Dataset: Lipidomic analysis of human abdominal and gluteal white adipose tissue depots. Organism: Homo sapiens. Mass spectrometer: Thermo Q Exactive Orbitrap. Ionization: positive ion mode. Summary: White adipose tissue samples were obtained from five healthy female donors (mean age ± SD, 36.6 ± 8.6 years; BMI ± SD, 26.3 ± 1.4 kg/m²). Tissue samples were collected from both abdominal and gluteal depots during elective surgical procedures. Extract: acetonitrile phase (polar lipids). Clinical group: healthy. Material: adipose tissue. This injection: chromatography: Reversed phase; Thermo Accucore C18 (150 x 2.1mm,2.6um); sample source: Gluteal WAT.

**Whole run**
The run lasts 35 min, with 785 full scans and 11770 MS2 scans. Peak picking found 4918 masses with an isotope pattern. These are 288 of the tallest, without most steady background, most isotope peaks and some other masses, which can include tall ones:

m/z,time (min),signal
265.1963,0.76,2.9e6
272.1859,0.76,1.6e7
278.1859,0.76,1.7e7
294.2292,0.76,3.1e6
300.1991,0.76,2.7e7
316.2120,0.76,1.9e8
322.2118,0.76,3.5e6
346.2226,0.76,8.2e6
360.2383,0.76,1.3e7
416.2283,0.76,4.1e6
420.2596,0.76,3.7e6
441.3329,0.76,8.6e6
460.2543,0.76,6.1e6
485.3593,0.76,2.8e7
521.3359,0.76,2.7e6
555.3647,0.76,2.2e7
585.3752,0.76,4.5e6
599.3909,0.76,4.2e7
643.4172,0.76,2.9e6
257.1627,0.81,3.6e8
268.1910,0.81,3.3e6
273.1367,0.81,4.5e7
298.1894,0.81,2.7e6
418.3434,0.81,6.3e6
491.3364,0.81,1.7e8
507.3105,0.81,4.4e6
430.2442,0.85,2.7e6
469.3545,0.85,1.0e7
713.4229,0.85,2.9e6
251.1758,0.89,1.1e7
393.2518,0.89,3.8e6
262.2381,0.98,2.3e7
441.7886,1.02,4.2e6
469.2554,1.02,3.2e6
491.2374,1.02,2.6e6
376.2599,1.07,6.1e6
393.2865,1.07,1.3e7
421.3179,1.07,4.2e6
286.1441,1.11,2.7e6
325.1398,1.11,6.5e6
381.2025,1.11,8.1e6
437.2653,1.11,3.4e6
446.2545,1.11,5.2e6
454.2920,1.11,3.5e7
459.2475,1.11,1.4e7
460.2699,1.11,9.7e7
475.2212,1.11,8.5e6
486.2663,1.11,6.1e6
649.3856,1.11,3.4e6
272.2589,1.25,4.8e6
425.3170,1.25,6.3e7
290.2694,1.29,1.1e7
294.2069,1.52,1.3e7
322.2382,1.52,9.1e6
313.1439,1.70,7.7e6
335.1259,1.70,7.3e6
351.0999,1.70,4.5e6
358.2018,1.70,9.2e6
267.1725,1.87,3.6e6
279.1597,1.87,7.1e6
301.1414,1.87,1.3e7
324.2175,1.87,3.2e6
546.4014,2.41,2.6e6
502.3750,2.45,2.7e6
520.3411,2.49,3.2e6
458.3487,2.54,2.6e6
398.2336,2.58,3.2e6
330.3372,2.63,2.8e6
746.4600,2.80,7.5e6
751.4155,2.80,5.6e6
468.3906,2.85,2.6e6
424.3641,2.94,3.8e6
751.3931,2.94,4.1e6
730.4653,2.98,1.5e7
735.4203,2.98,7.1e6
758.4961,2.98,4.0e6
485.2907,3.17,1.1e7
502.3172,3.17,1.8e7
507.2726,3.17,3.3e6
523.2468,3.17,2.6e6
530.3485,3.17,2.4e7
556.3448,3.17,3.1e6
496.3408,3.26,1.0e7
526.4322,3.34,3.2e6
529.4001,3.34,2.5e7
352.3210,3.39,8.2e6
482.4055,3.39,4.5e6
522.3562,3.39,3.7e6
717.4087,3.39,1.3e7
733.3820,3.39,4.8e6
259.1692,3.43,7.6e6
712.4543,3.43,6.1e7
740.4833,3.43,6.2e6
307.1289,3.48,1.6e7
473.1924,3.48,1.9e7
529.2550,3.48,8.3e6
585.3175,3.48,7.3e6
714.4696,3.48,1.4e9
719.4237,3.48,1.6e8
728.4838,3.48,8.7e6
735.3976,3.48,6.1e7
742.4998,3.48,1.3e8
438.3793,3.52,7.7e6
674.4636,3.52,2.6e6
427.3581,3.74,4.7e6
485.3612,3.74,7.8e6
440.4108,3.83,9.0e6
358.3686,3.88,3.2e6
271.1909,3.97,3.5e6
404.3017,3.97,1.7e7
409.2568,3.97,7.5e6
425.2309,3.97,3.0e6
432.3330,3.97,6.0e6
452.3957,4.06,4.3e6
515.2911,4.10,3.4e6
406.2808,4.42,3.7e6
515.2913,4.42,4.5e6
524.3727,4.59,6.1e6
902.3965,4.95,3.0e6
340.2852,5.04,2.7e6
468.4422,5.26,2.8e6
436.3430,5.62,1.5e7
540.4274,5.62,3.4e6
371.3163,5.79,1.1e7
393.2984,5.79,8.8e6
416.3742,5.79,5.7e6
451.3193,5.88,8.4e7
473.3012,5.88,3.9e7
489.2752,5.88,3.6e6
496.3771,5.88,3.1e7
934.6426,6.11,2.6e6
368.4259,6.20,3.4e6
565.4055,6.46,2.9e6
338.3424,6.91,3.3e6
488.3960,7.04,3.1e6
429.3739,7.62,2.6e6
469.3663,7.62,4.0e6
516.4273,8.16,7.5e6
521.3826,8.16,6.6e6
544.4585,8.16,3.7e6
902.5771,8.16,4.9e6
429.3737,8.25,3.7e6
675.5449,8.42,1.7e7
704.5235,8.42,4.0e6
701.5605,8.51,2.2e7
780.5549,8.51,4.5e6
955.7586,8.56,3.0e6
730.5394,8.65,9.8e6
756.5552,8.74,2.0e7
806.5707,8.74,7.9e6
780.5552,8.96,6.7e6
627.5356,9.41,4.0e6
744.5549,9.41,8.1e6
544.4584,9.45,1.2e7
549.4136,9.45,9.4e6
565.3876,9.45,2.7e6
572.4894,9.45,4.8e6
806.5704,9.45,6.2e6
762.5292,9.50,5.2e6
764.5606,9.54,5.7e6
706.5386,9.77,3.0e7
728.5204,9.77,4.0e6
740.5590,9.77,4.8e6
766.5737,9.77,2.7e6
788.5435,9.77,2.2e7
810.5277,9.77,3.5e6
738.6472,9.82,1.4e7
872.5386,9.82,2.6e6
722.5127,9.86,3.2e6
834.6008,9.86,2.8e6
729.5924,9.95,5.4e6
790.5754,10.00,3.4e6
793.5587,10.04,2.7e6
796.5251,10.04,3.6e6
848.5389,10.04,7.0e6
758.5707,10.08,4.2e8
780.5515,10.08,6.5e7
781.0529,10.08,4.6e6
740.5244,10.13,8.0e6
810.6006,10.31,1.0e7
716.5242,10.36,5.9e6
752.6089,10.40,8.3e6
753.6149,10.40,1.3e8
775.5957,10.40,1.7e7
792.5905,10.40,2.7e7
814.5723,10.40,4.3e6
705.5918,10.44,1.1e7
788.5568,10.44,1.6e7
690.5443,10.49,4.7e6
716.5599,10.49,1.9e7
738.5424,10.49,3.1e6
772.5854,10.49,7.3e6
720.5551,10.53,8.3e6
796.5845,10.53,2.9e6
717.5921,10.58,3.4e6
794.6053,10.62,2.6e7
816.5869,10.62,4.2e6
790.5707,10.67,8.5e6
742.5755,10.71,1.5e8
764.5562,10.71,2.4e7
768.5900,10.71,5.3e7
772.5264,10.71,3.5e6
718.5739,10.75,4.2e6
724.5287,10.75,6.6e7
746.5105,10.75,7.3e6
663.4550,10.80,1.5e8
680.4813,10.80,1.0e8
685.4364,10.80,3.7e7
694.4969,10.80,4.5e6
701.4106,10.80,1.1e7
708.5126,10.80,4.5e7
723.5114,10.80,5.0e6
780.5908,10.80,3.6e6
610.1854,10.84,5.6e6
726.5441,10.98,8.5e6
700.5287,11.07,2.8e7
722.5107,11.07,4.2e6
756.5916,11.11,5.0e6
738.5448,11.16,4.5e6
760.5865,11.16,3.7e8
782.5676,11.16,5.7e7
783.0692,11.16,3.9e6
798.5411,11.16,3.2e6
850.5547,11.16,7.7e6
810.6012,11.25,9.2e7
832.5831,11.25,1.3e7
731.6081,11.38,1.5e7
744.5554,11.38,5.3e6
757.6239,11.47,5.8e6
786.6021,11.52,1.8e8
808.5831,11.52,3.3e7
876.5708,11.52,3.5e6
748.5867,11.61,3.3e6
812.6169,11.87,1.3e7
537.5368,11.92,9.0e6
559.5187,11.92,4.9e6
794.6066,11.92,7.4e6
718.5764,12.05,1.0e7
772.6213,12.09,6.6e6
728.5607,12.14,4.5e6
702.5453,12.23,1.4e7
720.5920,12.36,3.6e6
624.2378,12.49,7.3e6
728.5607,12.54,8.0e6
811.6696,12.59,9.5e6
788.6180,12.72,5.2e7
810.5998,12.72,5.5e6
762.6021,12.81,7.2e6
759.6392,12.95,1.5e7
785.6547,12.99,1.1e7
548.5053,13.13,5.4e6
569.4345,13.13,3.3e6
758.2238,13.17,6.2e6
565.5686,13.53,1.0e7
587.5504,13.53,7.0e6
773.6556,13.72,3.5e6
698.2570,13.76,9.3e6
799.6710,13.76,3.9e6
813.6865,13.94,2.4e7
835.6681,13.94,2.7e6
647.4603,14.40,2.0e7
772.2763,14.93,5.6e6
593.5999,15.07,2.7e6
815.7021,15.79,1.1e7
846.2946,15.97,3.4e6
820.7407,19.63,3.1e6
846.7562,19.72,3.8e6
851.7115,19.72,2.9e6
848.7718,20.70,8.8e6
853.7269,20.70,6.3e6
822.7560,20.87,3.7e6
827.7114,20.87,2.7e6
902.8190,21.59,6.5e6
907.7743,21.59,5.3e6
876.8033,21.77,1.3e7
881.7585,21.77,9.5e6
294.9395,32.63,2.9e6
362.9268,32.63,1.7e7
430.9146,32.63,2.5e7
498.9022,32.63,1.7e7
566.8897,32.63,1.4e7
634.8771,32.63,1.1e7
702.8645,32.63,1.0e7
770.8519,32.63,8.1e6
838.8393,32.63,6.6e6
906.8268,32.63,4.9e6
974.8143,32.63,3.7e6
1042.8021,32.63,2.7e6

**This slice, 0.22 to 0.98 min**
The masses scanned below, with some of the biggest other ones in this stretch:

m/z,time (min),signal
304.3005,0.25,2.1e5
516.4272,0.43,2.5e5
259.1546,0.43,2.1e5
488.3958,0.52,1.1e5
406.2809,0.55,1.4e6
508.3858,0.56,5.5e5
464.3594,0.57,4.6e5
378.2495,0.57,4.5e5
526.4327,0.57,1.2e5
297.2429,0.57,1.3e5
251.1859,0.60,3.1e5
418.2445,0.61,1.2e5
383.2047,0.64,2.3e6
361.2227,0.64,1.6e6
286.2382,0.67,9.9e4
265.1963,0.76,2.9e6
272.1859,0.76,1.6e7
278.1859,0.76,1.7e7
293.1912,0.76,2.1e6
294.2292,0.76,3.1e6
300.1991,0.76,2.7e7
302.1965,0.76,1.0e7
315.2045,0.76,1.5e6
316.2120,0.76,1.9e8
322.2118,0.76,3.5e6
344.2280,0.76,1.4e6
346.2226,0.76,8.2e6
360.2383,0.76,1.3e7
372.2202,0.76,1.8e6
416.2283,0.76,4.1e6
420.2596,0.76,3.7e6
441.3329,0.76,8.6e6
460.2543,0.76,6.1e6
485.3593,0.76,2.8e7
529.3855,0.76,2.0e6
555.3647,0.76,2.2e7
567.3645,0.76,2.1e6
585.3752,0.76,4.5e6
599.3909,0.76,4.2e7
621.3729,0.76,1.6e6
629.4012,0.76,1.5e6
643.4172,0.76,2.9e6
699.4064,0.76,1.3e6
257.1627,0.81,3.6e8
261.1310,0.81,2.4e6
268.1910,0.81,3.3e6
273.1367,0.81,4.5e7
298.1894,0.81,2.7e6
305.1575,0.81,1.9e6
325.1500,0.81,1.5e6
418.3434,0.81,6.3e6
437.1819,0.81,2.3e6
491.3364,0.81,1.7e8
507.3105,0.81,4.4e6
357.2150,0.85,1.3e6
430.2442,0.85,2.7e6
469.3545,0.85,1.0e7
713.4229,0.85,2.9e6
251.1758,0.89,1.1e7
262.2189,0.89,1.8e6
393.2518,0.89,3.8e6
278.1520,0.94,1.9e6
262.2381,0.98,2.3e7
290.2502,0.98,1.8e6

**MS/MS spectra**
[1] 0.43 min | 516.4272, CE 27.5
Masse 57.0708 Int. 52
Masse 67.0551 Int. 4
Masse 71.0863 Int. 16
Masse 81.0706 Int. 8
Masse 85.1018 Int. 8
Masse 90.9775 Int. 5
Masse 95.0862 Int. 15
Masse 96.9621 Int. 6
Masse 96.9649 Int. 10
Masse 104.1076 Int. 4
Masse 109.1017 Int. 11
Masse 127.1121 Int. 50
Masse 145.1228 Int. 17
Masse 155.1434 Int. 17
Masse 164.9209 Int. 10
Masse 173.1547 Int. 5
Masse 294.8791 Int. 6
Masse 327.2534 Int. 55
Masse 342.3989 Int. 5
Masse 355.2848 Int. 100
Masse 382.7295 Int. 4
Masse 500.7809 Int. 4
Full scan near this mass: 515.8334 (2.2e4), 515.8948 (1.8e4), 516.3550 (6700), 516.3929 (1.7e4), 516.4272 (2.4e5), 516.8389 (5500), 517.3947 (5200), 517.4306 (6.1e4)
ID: Ion C29H58NO6+, likely [M+NH4]+ of C29H54O6; structure open. Estimated probability 0.98. Class: Glycerolipids.
Peak assignments:
355.2848 C21H39O4+
327.2534 C19H35O4+
173.1547 C10H21O2+
155.1434 C10H19O+
145.1228 C8H17O2+
127.1121 C8H15O+
109.1017 C8H13+
95.0862 C7H11+
85.1018 C6H13+
81.0706 C6H9+
71.0863 C5H11+
67.0551 C5H7+
57.0708 C4H9+

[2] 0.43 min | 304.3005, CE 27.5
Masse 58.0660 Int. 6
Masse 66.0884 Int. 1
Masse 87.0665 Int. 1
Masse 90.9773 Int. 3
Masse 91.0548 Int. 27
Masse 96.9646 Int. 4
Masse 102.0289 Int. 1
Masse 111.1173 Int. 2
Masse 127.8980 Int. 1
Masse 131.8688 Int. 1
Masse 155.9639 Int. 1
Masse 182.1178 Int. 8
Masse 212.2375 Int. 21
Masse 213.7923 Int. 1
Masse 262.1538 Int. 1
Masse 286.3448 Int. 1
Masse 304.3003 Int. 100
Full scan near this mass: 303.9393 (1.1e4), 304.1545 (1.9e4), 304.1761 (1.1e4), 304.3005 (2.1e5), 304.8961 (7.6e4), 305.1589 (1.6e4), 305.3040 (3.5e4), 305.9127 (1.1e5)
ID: [M]+ of C21H38N: Benzododecinium, CCCCCCCCCCCC[N+](C)(C)Cc1ccccc1, or an isomer much like it. Estimated probability 0.97.
Peak assignments:
304.3003 C21H38N+ (precursor)
212.2375 C14H30N+ (C7H8 lost)
111.1173 C8H15+
91.0548 C7H7+
58.0660 C3H8N+

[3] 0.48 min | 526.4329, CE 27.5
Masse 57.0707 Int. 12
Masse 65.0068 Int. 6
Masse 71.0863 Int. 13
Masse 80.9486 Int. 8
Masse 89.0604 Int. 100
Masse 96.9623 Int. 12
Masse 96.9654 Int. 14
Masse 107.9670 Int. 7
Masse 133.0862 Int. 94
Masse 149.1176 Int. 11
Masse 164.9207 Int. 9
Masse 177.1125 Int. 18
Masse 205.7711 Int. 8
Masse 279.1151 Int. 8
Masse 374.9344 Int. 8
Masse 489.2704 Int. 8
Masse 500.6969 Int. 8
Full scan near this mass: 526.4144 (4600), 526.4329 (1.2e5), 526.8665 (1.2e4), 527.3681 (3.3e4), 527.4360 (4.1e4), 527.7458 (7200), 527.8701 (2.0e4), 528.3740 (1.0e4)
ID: Ion C27H60NO8+, likely [M+NH4]+ of C27H56O8; structure open. Estimated probability 0.91. Class: Organooxygen compounds.
Structure candidates for C27H56O8 [M+NH4]+, most likely first:
CCCCCCCCCCCCCOCCOCCOCCOCCOCCOCCOCCO 0.30
CC(C)CCCCCCCCCCOCCOCCOCCOCCOCCOCCOCCO 0.07
not listed 0.63
Peak assignments:
149.1176 C7H17O3+
71.0863 C5H11+
57.0707 C4H9+

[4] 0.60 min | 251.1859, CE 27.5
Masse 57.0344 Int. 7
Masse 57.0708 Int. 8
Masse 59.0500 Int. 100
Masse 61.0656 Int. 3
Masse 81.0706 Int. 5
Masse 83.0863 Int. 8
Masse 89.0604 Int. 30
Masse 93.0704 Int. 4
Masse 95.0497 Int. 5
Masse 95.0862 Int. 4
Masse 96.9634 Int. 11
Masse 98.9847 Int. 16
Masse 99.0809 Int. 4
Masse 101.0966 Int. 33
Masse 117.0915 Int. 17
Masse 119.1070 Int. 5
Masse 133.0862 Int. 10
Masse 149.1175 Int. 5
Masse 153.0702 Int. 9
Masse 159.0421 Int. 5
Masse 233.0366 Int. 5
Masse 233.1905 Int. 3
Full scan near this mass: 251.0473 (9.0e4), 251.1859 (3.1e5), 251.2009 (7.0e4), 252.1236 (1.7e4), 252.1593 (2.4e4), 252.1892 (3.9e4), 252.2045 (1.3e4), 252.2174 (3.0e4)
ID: Ion C12H27O5+, likely [M+H]+ of C12H26O5; structure open. Estimated probability 0.98.
Peak assignments:
149.1175 C7H17O3+
133.0862 C6H13O3+
119.1070 C6H15O2+
117.0915 C6H13O2+
101.0966 C6H13O+
95.0497 C6H7O+
89.0604 C4H9O2+
83.0863 C6H11+
81.0706 C6H9+
59.0500 C3H7O+
57.0708 C4H9+
57.0344 C3H5O+

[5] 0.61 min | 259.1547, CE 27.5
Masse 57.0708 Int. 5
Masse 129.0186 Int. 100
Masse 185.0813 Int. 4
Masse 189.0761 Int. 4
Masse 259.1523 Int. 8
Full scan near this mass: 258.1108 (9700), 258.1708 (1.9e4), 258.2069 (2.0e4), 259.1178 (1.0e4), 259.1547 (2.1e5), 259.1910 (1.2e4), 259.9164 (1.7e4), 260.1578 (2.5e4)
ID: Ion C13H23O5+, likely [M+H]+ of C13H22O5; structure open. Estimated probability 0.97. Class: Keto acids and derivatives.
Structure candidates for C13H22O5 [M+H]+, most likely first:
bis(2-methylpropyl) 3-oxopentanedioate, CC(C)COC(=O)CC(=O)CC(=O)OCC(C)C 0.07
dibutyl 3-oxopentanedioate, CCCCOC(=O)CC(=O)CC(=O)OCCCC 0.07
dibutyl 2-acetylpropanedioate, CCCCOC(=O)C(C(C)=O)C(=O)OCCCC 0.06
bis(2-methylpropyl) 2-acetylpropanedioate, CC(=O)C(C(=O)OCC(C)C)C(=O)OCC(C)C 0.05
not listed 0.75
Peak assignments:
259.1523 C13H23O5+ (precursor)
189.0761 C8H13O5+ (C5H10 lost)
129.0186 C5H5O4+
57.0708 C4H9+

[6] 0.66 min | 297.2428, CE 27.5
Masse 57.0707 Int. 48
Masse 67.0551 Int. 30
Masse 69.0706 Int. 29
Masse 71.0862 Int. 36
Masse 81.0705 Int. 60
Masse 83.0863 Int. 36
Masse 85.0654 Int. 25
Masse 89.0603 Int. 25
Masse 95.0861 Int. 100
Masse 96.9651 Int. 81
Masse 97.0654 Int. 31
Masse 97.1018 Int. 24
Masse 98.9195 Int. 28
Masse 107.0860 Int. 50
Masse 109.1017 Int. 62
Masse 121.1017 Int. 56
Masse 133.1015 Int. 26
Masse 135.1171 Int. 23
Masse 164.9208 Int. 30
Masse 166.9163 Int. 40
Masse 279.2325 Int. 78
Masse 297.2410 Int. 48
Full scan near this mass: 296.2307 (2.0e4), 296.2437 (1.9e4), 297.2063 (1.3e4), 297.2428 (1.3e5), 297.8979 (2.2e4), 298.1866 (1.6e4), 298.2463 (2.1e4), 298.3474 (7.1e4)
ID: Ion formula C18H33O3+; adduct and structure open. Estimated probability 1.00.
Peak assignments:
297.2410 C18H33O3+ (precursor)
279.2325 C18H31O2+ (H2O lost)
135.1171 C10H15+
133.1015 C10H13+
121.1017 C9H13+
109.1017 C8H13+
107.0860 C8H11+
97.1018 C7H13+
97.0654 C6H9O+
95.0861 C7H11+
85.0654 C5H9O+
83.0863 C6H11+
81.0705 C6H9+
71.0862 C5H11+
69.0706 C5H9+
67.0551 C5H7+
57.0707 C4H9+

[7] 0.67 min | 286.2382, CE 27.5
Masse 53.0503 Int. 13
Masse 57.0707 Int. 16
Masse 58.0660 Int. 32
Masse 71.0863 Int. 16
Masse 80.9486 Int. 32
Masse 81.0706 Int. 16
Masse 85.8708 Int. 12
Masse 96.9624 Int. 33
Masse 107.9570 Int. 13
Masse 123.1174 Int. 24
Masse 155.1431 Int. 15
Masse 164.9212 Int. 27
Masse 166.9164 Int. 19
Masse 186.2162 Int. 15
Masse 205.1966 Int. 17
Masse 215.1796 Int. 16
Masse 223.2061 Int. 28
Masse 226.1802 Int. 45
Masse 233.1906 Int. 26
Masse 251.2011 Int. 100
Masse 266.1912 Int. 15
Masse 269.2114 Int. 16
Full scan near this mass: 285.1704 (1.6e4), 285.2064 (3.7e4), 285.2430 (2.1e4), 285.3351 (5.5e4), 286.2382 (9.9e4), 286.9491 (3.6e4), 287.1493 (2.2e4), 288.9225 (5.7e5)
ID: Ion formula C16H32NO3+; adduct and structure open. Estimated probability 0.99.
Peak assignments:
269.2114 C16H29O3+ (NH3 lost)
251.2011 C16H27O2+ (H2O + NH3 lost)
233.1906 C16H25O+ (2 H2O + NH3 lost)
226.1802 C13H24NO2+ (C3H8O lost)
223.2061 C15H27O+ (CH5NO2 lost)
215.1796 C16H23+
205.1966 C15H25+
155.1431 C10H19O+
123.1174 C9H15+
81.0706 C6H9+
71.0863 C5H11+
57.0707 C4H9+

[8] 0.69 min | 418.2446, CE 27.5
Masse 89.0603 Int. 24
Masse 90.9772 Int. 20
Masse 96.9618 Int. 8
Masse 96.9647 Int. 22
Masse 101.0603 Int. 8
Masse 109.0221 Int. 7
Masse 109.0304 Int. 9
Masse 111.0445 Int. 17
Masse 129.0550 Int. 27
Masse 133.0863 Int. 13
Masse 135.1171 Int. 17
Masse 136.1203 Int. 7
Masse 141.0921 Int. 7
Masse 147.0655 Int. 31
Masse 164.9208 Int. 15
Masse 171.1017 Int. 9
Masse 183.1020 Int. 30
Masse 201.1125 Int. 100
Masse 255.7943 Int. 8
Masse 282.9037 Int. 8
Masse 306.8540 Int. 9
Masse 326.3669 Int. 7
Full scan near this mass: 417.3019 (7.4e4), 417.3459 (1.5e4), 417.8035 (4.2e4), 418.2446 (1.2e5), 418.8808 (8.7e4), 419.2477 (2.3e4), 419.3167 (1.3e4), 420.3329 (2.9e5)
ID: Ion formula C20H36NO8+; adduct and structure open. Estimated probability 0.99.
Peak assignments:
201.1125 C10H17O4+
183.1020 C10H15O3+
171.1017 C9H15O3+
147.0655 C6H11O4+
141.0921 C8H13O2+
135.1171 C10H15+
133.0863 C6H13O3+
129.0550 C6H9O3+
111.0445 C6H7O2+
101.0603 C5H9O2+
89.0603 C4H9O2+

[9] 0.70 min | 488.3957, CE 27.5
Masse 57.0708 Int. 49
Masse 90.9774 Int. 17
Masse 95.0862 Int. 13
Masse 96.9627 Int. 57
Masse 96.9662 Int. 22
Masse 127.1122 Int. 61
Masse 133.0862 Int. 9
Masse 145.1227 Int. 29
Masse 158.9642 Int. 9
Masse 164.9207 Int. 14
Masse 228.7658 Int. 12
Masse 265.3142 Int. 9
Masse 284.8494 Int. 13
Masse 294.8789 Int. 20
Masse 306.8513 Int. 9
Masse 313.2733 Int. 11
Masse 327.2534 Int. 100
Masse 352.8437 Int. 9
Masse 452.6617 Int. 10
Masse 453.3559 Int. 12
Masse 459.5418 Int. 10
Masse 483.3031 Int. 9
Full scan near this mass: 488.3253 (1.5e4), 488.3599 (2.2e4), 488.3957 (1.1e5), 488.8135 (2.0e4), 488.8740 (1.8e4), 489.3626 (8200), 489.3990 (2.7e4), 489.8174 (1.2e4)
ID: Best ion formula, uncertain: C27H54NO6+.
Peak assignments:
327.2534 C19H35O4+
145.1227 C8H17O2+
127.1122 C8H15O+
95.0862 C7H11+
57.0708 C4H9+

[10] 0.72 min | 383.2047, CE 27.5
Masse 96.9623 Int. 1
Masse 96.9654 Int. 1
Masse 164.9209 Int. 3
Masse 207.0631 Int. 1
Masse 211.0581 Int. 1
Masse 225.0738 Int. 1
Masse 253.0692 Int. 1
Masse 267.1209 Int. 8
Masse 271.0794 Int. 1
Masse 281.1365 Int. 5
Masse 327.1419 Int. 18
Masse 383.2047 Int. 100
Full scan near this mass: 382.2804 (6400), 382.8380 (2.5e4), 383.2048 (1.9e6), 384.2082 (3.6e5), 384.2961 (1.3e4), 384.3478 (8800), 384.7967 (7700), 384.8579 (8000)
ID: Likely Tributyl citrate, CCCCOC(=O)CC(O)(CC(=O)OCCCC)C(=O)OCCCC (C18H32O7, [M+Na]+). Estimated probability 0.88. Class: Carboxylic acids and derivatives.
Structure candidates for C18H32O7 [M+Na]+, most likely first:
Tributyl citrate, CCCCOC(=O)CC(O)(CC(=O)OCCCC)C(=O)OCCCC 0.88
tris(2-methylpropyl) 2-hydroxypropane-1,2,3-tricarboxylate, CC(C)COC(=O)CC(O)(CC(=O)OCC(C)C)C(=O)OCC(C)C 0.06
not listed 0.06
Peak assignments:
383.2047 C18H32NaO7+ (precursor)
327.1419 C14H24NaO7+ (C4H8 lost)
281.1365 C13H22NaO5+
267.1209 C12H20NaO5+
211.0581 C8H12NaO5+
207.0631 C9H12NaO4+

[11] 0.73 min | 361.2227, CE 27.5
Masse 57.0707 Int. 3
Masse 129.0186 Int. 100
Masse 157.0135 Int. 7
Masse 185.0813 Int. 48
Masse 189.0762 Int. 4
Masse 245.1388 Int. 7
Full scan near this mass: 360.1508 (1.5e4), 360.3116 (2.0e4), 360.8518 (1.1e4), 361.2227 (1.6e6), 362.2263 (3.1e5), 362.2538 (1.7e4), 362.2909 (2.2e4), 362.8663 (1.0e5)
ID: C18H32O7, seen as [M+H]+. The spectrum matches Tributyl citrate, CCCCOC(=O)CC(O)(CC(=O)OCCCC)C(=O)OCCCC (MSI level 2).
Peak assignments:
185.0813 C9H13O4+
157.0135 C6H5O5+
129.0186 C5H5O4+
57.0707 C4H9+

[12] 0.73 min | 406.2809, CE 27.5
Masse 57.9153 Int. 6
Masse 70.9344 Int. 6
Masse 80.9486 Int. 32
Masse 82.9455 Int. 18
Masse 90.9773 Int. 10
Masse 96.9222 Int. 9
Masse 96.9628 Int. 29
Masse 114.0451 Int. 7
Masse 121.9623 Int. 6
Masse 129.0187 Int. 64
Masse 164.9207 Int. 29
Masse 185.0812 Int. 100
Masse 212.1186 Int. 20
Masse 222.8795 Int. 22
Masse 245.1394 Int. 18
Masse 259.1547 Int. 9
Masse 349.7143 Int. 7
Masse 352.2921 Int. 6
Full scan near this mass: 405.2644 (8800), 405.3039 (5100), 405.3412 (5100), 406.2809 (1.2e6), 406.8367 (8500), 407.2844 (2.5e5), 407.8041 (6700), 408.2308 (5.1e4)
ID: Ion C20H40NO7+, likely [M+NH4]+ of C20H36O7; structure open. Estimated probability 0.94.
Structure candidates for C20H36O7 [M+NH4]+, most likely first:
CCCCCCOC(=O)C(O)(CC(=O)OCCCC)CC(=O)OCCCC 0.20
CCCCCCOC(=O)CC(O)(CC(=O)OCCCC)C(=O)OCCCC (in silico) 0.12
not listed 0.68
Peak assignments:
259.1547 C13H23O5+
245.1394 C12H21O5+
185.0812 C9H13O4+
129.0187 C5H5O4+

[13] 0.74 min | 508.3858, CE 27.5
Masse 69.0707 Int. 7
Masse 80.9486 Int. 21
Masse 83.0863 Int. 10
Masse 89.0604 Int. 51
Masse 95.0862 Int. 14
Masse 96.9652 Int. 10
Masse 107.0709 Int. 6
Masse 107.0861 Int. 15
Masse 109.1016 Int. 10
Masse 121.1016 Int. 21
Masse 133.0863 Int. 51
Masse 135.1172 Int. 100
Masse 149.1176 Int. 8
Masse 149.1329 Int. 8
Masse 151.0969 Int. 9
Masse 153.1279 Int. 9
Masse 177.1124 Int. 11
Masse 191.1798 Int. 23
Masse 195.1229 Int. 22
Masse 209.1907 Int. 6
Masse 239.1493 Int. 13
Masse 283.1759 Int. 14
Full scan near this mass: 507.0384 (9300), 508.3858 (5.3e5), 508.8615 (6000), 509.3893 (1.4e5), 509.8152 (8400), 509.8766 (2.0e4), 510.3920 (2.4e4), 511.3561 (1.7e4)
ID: Ion C26H54NO8+, likely [M+NH4]+ of C26H50O8; structure open. Estimated probability 0.77.
Peak assignments:
283.1759 C12H27O7+
239.1493 C10H23O6+
209.1907 C14H25O+
195.1229 C8H19O5+
191.1798 C14H23+
177.1124 C8H17O4+
153.1279 C10H17O+
151.0969 C6H15O4+
149.1329 C11H17+
149.1176 C7H17O3+
135.1172 C10H15+
133.0863 C6H13O3+
121.1016 C9H13+
109.1016 C8H13+
107.0861 C8H11+
107.0709 C4H11O3+
95.0862 C7H11+
89.0604 C4H9O2+
83.0863 C6H11+
69.0707 C5H9+

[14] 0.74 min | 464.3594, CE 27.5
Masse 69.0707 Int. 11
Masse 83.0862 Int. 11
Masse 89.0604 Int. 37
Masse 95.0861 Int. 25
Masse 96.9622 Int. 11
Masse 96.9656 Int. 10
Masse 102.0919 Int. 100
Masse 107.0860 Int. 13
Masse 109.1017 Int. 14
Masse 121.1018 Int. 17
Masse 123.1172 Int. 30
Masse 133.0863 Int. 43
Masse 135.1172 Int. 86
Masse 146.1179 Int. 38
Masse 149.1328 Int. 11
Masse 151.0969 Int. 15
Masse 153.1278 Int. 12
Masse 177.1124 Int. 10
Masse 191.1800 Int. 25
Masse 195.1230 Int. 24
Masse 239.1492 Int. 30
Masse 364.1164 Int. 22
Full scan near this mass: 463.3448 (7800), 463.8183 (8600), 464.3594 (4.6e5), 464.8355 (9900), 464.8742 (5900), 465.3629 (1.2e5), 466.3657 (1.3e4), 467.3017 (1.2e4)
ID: Best ion formula, uncertain: C24H50NO7+. The call may need more than this one scan. Estimated probability 0.81.
Peak assignments:
239.1492 C10H23O6+
195.1230 C8H19O5+
191.1800 C14H23+
153.1278 C10H17O+
151.0969 C6H15O4+
149.1328 C11H17+
135.1172 C10H15+
123.1172 C9H15+
121.1018 C9H13+
109.1017 C8H13+
107.0860 C8H11+
95.0861 C7H11+
83.0862 C6H11+
69.0707 C5H9+

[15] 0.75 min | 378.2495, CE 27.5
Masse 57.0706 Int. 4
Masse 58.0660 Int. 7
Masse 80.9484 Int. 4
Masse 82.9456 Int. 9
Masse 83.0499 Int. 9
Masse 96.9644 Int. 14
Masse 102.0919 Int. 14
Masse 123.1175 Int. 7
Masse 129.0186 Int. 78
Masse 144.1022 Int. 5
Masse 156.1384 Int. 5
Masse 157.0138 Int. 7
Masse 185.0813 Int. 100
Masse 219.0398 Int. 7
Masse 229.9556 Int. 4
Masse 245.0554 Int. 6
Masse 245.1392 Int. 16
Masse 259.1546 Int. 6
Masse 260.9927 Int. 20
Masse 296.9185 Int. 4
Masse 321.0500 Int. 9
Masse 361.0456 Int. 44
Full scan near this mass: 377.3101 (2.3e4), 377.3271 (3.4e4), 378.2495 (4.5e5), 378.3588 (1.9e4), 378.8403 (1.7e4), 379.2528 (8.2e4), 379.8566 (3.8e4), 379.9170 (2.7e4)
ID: Likely Tributyl citrate, CCCCOC(=O)CC(O)(CC(=O)OCCCC)C(=O)OCCCC (C18H32O7, [M+NH4]+). Estimated probability 0.72. Class: Carboxylic acids and derivatives.
Structure candidates for C18H32O7 [M+NH4]+, most likely first:
Tributyl citrate, CCCCOC(=O)CC(O)(CC(=O)OCCCC)C(=O)OCCCC 0.72
dibutyl 2-(1-butylperoxyethenyl)-2-hydroxybutanedioate, C=C(OOCCCC)C(O)(CC(=O)OCCCC)C(=O)OCCCC 0.08
tris(2-methylpropyl) 2-hydroxypropane-1,2,3-tricarboxylate, CC(C)COC(=O)CC(O)(CC(=O)OCC(C)C)C(=O)OCC(C)C 0.05
CCCCOC(=O)CC(O)(CC(=O)OCC(C)C)C(=O)OCC(C)C 0.03
not listed 0.12
Peak assignments:
259.1546 C13H23O5+
245.1392 C12H21O5+
185.0813 C9H13O4+
157.0138 C6H5O5+
156.1384 C9H18NO+
129.0186 C5H5O4+
123.1175 C9H15+
83.0499 C5H7O+
57.0706 C4H9+

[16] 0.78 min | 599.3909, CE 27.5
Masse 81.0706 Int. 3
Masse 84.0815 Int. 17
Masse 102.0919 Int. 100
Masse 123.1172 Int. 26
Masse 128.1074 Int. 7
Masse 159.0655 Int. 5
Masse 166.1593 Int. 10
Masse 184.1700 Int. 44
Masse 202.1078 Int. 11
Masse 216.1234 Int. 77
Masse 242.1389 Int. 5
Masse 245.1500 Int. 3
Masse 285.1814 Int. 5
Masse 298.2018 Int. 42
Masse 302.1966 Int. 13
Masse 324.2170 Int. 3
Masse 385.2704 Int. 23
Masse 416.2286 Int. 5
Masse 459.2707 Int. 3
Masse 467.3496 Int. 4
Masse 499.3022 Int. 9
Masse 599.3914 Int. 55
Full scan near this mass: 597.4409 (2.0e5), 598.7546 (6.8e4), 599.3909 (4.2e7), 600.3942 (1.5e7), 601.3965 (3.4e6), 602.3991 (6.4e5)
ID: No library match. Candidate ion formulas, none certain: C31H55N2O9+ 0.63. If C31H55N2O9+: assigned ions: 499.3022 C25H43N2O8+, 416.2286 C20H34NO8+, 385.2704 C20H37N2O5+, 302.1966 C15H28NO5+, 298.2018 C16H28NO4+, 285.1814 C14H25N2O4+, 242.1389 C12H20NO4+, 216.1234 C10H18NO4+, 202.1078 C9H16NO4+, 184.1700 C11H22NO+, 166.1593 C11H20N+, 159.0655 C7H11O4+, 128.1074 C7H14NO+, 123.1172 C9H15+, 102.0919 C5H12NO+, 84.0815 C5H10N+.

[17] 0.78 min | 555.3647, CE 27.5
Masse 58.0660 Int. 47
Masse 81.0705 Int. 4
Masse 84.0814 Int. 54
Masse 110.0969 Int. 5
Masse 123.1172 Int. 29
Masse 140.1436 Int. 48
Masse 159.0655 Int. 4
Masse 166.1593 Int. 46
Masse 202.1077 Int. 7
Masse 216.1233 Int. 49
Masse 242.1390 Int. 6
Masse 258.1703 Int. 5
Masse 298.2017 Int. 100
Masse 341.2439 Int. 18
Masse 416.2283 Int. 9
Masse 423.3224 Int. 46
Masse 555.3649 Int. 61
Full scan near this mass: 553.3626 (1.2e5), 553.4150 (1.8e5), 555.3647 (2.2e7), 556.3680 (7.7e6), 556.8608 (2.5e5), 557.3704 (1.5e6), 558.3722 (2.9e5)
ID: Ion C29H51N2O8+, likely [M+H]+ of C29H50N2O8; structure open. Estimated probability 0.90.
Peak assignments:
555.3649 C29H51N2O8+ (precursor)
423.3224 C24H43N2O4+
416.2283 C20H34NO8+
341.2439 C18H33N2O4+
298.2017 C16H28NO4+
258.1703 C13H24NO4+
242.1390 C12H20NO4+
216.1233 C10H18NO4+
202.1077 C9H16NO4+
166.1593 C11H20N+
159.0655 C7H11O4+
140.1436 C9H18N+
123.1172 C9H15+
110.0969 C7H12N+
84.0814 C5H10N+
58.0660 C3H8N+

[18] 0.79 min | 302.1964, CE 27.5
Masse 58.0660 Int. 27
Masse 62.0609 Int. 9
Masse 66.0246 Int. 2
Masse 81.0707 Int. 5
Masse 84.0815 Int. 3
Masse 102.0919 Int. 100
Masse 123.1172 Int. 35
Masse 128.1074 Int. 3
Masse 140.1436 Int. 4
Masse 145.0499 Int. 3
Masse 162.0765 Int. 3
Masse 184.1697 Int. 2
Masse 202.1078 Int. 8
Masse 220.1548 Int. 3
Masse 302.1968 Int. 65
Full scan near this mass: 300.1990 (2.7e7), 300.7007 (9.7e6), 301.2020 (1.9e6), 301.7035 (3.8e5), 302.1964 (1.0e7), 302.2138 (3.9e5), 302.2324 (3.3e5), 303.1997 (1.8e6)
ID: Tentatively CC1(C)CC(OC(=O)CCC(=O)O)CC(C)(C)N1CCO (C15H27NO5, [M+H]+). Estimated probability 0.62.
Structure candidates for C15H27NO5 [M+H]+, most likely first:
CC1(C)CC(OC(=O)CCC(=O)O)CC(C)(C)N1CCO 0.62
CC1(C)CC(O)CC(C)(C)N1CCOC(=O)CCC(=O)O 0.05
CCON1C(C)(C)CC(OC(=O)CCC(=O)O)CC1(C)C 0.04
CC(O)N1C(C)(C)CC(OC(=O)CCC(=O)O)CC1(C)C 0.03
not listed 0.26
Peak assignments:
302.1968 C15H28NO5+ (precursor)
202.1078 C9H16NO4+
140.1436 C9H18N+
123.1172 C9H15+
102.0919 C5H12NO+
81.0707 C6H9+
62.0609 C2H8NO+
58.0660 C3H8N+

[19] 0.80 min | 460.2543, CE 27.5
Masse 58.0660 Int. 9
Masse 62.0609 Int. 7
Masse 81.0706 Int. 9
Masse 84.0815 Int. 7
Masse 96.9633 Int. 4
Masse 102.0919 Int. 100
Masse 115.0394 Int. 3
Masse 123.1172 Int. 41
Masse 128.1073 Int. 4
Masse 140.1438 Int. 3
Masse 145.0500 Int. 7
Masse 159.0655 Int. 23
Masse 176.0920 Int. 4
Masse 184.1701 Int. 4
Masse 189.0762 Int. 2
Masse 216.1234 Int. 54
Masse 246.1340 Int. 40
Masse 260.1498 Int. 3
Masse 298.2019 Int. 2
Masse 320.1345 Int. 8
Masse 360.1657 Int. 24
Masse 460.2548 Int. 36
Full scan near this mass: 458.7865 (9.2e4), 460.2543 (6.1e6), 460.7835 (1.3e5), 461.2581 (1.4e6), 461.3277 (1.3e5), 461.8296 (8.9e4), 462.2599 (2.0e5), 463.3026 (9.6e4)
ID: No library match. Candidate ion formulas, none certain: C22H38NO9+ 0.51. If C22H38NO9+: fragment formulas: 360.1657 C16H26NO8+, 320.1345 C13H22NO8+, 246.1340 C11H20NO5+, 216.1234 C10H18NO4+, 159.0655 C7H11O4+, 145.0500 C6H9O4+, 123.1172 C9H15+, 81.0706 C6H9+.

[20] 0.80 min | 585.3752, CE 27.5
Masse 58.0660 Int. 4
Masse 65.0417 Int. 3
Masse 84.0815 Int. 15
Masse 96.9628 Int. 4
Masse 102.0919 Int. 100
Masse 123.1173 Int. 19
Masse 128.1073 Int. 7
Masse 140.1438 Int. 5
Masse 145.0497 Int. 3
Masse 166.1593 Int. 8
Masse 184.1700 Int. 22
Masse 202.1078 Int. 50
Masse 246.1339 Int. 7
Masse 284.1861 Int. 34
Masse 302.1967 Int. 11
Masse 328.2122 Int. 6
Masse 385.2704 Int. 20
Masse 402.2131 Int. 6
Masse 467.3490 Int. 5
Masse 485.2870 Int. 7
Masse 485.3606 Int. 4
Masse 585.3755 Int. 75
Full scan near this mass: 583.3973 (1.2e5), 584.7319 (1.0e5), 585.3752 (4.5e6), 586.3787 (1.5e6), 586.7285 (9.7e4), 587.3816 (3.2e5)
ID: Best ion formula, uncertain: C30H53N2O9+. Estimated probability 0.69.
Structure candidates for C30H52N2O9 [M+H]+, most likely first:
CC1(C)CC(OC(=O)CCC(=O)OC2CC(C)(C)N(CCOC(=O)CCC(=O)O)C(C)(C)C2)CC(C)(C)N1CCO (in silico) 0.10
not listed 0.90
Peak assignments:
585.3755 C30H53N2O9+ (precursor)
485.2870 C24H41N2O8+
467.3490 C26H47N2O5+
402.2131 C19H32NO8+
385.2704 C20H37N2O5+
328.2122 C17H30NO5+
302.1967 C15H28NO5+
284.1861 C15H26NO4+
246.1339 C11H20NO5+
202.1078 C9H16NO4+
184.1700 C11H22NO+
166.1593 C11H20N+
140.1438 C9H18N+
128.1073 C7H14NO+
123.1173 C9H15+
102.0919 C5H12NO+
84.0815 C5H10N+
58.0660 C3H8N+

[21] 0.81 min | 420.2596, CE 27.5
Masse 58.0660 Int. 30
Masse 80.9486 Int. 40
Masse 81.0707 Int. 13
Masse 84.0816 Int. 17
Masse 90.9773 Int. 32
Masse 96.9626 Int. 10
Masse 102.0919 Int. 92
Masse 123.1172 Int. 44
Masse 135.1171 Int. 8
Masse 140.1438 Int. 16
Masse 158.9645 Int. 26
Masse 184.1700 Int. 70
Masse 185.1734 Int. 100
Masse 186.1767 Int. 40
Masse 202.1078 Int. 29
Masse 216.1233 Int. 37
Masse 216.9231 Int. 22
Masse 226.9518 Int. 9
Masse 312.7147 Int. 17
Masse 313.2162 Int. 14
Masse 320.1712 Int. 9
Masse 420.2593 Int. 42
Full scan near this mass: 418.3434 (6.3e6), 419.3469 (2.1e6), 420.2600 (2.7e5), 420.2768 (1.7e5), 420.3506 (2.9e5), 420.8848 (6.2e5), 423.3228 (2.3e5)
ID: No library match. No formula scored well. Fragments with one fitting formula: 140.1438 C9H18N+, 135.1171 C10H15+, 123.1172 C9H15+, 102.0919 C5H12NO+. The spectrum may be mixed.

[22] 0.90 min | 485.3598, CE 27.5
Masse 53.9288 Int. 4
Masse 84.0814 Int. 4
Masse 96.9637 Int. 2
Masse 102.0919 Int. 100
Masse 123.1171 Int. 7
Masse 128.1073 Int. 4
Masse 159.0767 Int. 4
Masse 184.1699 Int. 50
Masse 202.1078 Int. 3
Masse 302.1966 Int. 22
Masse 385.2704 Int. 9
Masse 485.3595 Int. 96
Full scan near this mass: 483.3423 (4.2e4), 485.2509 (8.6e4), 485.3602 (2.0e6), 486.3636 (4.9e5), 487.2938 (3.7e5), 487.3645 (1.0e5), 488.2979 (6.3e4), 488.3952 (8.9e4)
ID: Ion formula C26H49N2O6+; adduct and structure open. Estimated probability 1.00. Class: Piperidines.
Peak assignments:
485.3595 C26H49N2O6+ (precursor)
385.2704 C20H37N2O5+
302.1966 C15H28NO5+
184.1699 C11H22NO+
159.0767 C6H11N2O3+
128.1073 C7H14NO+
123.1171 C9H15+
102.0919 C5H12NO+

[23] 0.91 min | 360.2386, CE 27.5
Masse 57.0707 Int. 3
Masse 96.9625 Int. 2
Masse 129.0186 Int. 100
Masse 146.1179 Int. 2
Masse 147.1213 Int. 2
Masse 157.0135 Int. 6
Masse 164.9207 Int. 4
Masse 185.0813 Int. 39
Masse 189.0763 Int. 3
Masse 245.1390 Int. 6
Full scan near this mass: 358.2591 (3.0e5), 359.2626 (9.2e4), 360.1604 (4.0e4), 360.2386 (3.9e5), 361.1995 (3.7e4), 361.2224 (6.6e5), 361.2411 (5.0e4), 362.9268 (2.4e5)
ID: Ion C18H34NO6+, likely [M+NH4]+ of C18H30O6; structure open. Estimated probability 0.91. Class: Carboxylic acids and derivatives.
Structure candidates, most likely first:
tributyl (Z)-prop-1-ene-1,2,3-tricarboxylate, CCCCOC(=O)C=C(CC(=O)OCCCC)C(=O)OCCCC as [M+NH4]+ 0.41
tris(2-methylpropyl) (E)-prop-1-ene-1,2,3-tricarboxylate, CC(C)COC(=O)C=C(CC(=O)OCC(C)C)C(=O)OCC(C)C as [M+NH4]+ 0.10
tributan-2-yl (Z)-prop-1-ene-1,2,3-tricarboxylate, CCC(C)OC(=O)C=C(CC(=O)OC(C)CC)C(=O)OC(C)CC as [M+NH4]+ 0.10
dibutyl 2-(2-amino-2-oxoethyl)-2-butoxybutanedioate, CCCCOC(=O)CC(CC(N)=O)(OCCCC)C(=O)OCCCC as [M+H]+ 0.05
not listed 0.34
Peak assignments:
245.1390 C12H21O5+
185.0813 C9H13O4+
157.0135 C6H5O5+
129.0186 C5H5O4+

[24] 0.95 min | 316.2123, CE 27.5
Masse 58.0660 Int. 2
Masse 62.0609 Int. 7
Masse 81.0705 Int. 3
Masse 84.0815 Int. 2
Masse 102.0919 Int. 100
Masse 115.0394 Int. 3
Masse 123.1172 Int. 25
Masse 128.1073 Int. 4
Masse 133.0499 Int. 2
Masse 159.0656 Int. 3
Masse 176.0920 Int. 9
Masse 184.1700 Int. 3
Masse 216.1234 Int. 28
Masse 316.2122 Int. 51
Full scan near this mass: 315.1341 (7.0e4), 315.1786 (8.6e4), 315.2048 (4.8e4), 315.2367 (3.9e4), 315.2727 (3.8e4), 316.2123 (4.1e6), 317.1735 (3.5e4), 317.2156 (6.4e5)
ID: Tentatively COC(=O)CCC(=O)OCCN1C(C)(C)CC(O)CC1(C)C (C16H29NO5, [M+H]+). Estimated probability 0.61. Class: Fatty Acyls.
Structure candidates for C16H29NO5 [M+H]+, most likely first:
COC(=O)CCC(=O)OCCN1C(C)(C)CC(O)CC1(C)C 0.61
C=C(CC(=O)OC)OOCCN1C(C)(C)CC(O)CC1(C)C 0.07
COC(=O)CCC(=O)OCCN1C(C)(C)CCC(O)C1(C)C 0.05
not listed 0.27
Peak assignments:
316.2122 C16H30NO5+ (precursor)
216.1234 C10H18NO4+
176.0920 C7H14NO4+
123.1172 C9H15+
102.0919 C5H12NO+
62.0609 C2H8NO+

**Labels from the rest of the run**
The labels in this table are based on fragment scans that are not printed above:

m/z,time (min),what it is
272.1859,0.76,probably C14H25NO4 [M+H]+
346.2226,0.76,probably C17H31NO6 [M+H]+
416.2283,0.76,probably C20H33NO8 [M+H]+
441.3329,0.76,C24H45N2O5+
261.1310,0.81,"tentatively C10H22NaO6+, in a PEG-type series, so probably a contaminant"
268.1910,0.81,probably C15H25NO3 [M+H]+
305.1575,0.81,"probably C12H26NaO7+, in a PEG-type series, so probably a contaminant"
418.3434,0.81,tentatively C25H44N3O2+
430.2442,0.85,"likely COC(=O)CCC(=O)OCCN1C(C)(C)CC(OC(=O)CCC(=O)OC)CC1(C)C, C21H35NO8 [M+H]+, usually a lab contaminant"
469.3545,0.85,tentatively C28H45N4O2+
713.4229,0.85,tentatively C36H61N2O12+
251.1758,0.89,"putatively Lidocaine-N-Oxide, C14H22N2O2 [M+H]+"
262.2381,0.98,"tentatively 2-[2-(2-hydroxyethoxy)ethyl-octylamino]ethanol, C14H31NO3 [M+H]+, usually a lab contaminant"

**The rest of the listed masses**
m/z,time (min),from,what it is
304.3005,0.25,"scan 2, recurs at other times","Benzododecinium or an isomer, C21H38N [M]+, usually a lab contaminant (perhaps background, or a peak's tail)"
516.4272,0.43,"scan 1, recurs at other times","probably C29H54O6 [M+NH4]+ (perhaps background, or a peak's tail)"
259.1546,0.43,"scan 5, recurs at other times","probably C13H22O5 [M+H]+ (perhaps background, or a peak's tail)"
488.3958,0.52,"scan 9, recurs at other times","tentatively C27H54NO6+ (perhaps background, or a peak's tail)"
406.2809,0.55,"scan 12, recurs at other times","probably C20H36O7 [M+NH4]+ (perhaps background, or a peak's tail)"
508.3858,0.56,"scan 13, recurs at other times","probably C26H50O8 [M+NH4]+ (perhaps background, or a peak's tail)"
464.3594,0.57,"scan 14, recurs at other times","tentatively C24H50NO7+ (perhaps background, or a peak's tail)"
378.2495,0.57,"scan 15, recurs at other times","likely Tributyl citrate, C18H32O7 [M+NH4]+, usually a lab contaminant (perhaps background, or a peak's tail)"
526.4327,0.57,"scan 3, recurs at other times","probably C27H56O8 [M+NH4]+ (perhaps background, or a peak's tail)"
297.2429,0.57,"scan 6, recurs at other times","C18H33O3+ (perhaps background, or a peak's tail)"
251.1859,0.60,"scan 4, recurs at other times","probably C12H26O5 [M+H]+ (perhaps background, or a peak's tail)"
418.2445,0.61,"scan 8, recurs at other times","C20H36NO8+ (perhaps background, or a peak's tail)"
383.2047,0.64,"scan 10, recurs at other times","likely Tributyl citrate, C18H32O7 [M+Na]+, usually a lab contaminant (perhaps background, or a peak's tail)"
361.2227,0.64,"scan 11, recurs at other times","putatively Tributyl citrate, C18H32O7 [M+H]+, usually a lab contaminant (perhaps background, or a peak's tail)"
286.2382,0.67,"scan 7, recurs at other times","C16H32NO3+ (perhaps background, or a peak's tail)"
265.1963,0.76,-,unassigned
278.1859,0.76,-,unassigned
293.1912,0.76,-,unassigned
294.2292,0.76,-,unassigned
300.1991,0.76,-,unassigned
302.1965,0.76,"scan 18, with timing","tentatively CC1(C)CC(OC(=O)CCC(=O)O)CC(C)(C)N1CCO, C15H27NO5 [M+H]+, usually a lab contaminant, though it may just be an in-source fragment of the molecule that gives 485.3593 (C26H49N2O6+)"
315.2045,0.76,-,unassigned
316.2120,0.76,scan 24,"tentatively COC(=O)CCC(=O)OCCN1C(C)(C)CC(O)CC1(C)C, C16H29NO5 [M+H]+, usually a lab contaminant"
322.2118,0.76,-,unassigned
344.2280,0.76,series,"probably an ethoxylated polymer, in a series 44.026 Da apart in neutral mass"
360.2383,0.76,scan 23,probably C18H30O6 [M+NH4]+
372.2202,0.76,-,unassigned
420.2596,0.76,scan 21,unassigned
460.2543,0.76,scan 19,unassigned
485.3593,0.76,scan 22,C26H49N2O6+
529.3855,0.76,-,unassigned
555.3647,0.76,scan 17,probably C29H50N2O8 [M+H]+
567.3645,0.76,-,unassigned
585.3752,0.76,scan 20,tentatively C30H53N2O9+
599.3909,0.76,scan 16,unassigned
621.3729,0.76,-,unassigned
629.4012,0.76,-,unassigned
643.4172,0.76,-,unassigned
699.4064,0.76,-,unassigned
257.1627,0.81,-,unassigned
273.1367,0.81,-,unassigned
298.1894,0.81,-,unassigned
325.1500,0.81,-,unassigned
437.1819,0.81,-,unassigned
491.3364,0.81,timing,probably [M+Na]+ of the molecule that gives 469.3545 (tentatively C28H44N4O2)
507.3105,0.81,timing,probably [M+K]+ of the molecule that gives 469.3545 (tentatively C28H44N4O2)
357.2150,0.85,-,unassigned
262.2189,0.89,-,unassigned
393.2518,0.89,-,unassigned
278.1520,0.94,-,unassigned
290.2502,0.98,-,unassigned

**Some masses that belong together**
- At 0.85 min, 3 masses probably come from one molecule, C28H44N4O2: 469.3545 [M+H]+, 491.3364 [M+Na]+ and 507.3105 [M+K]+.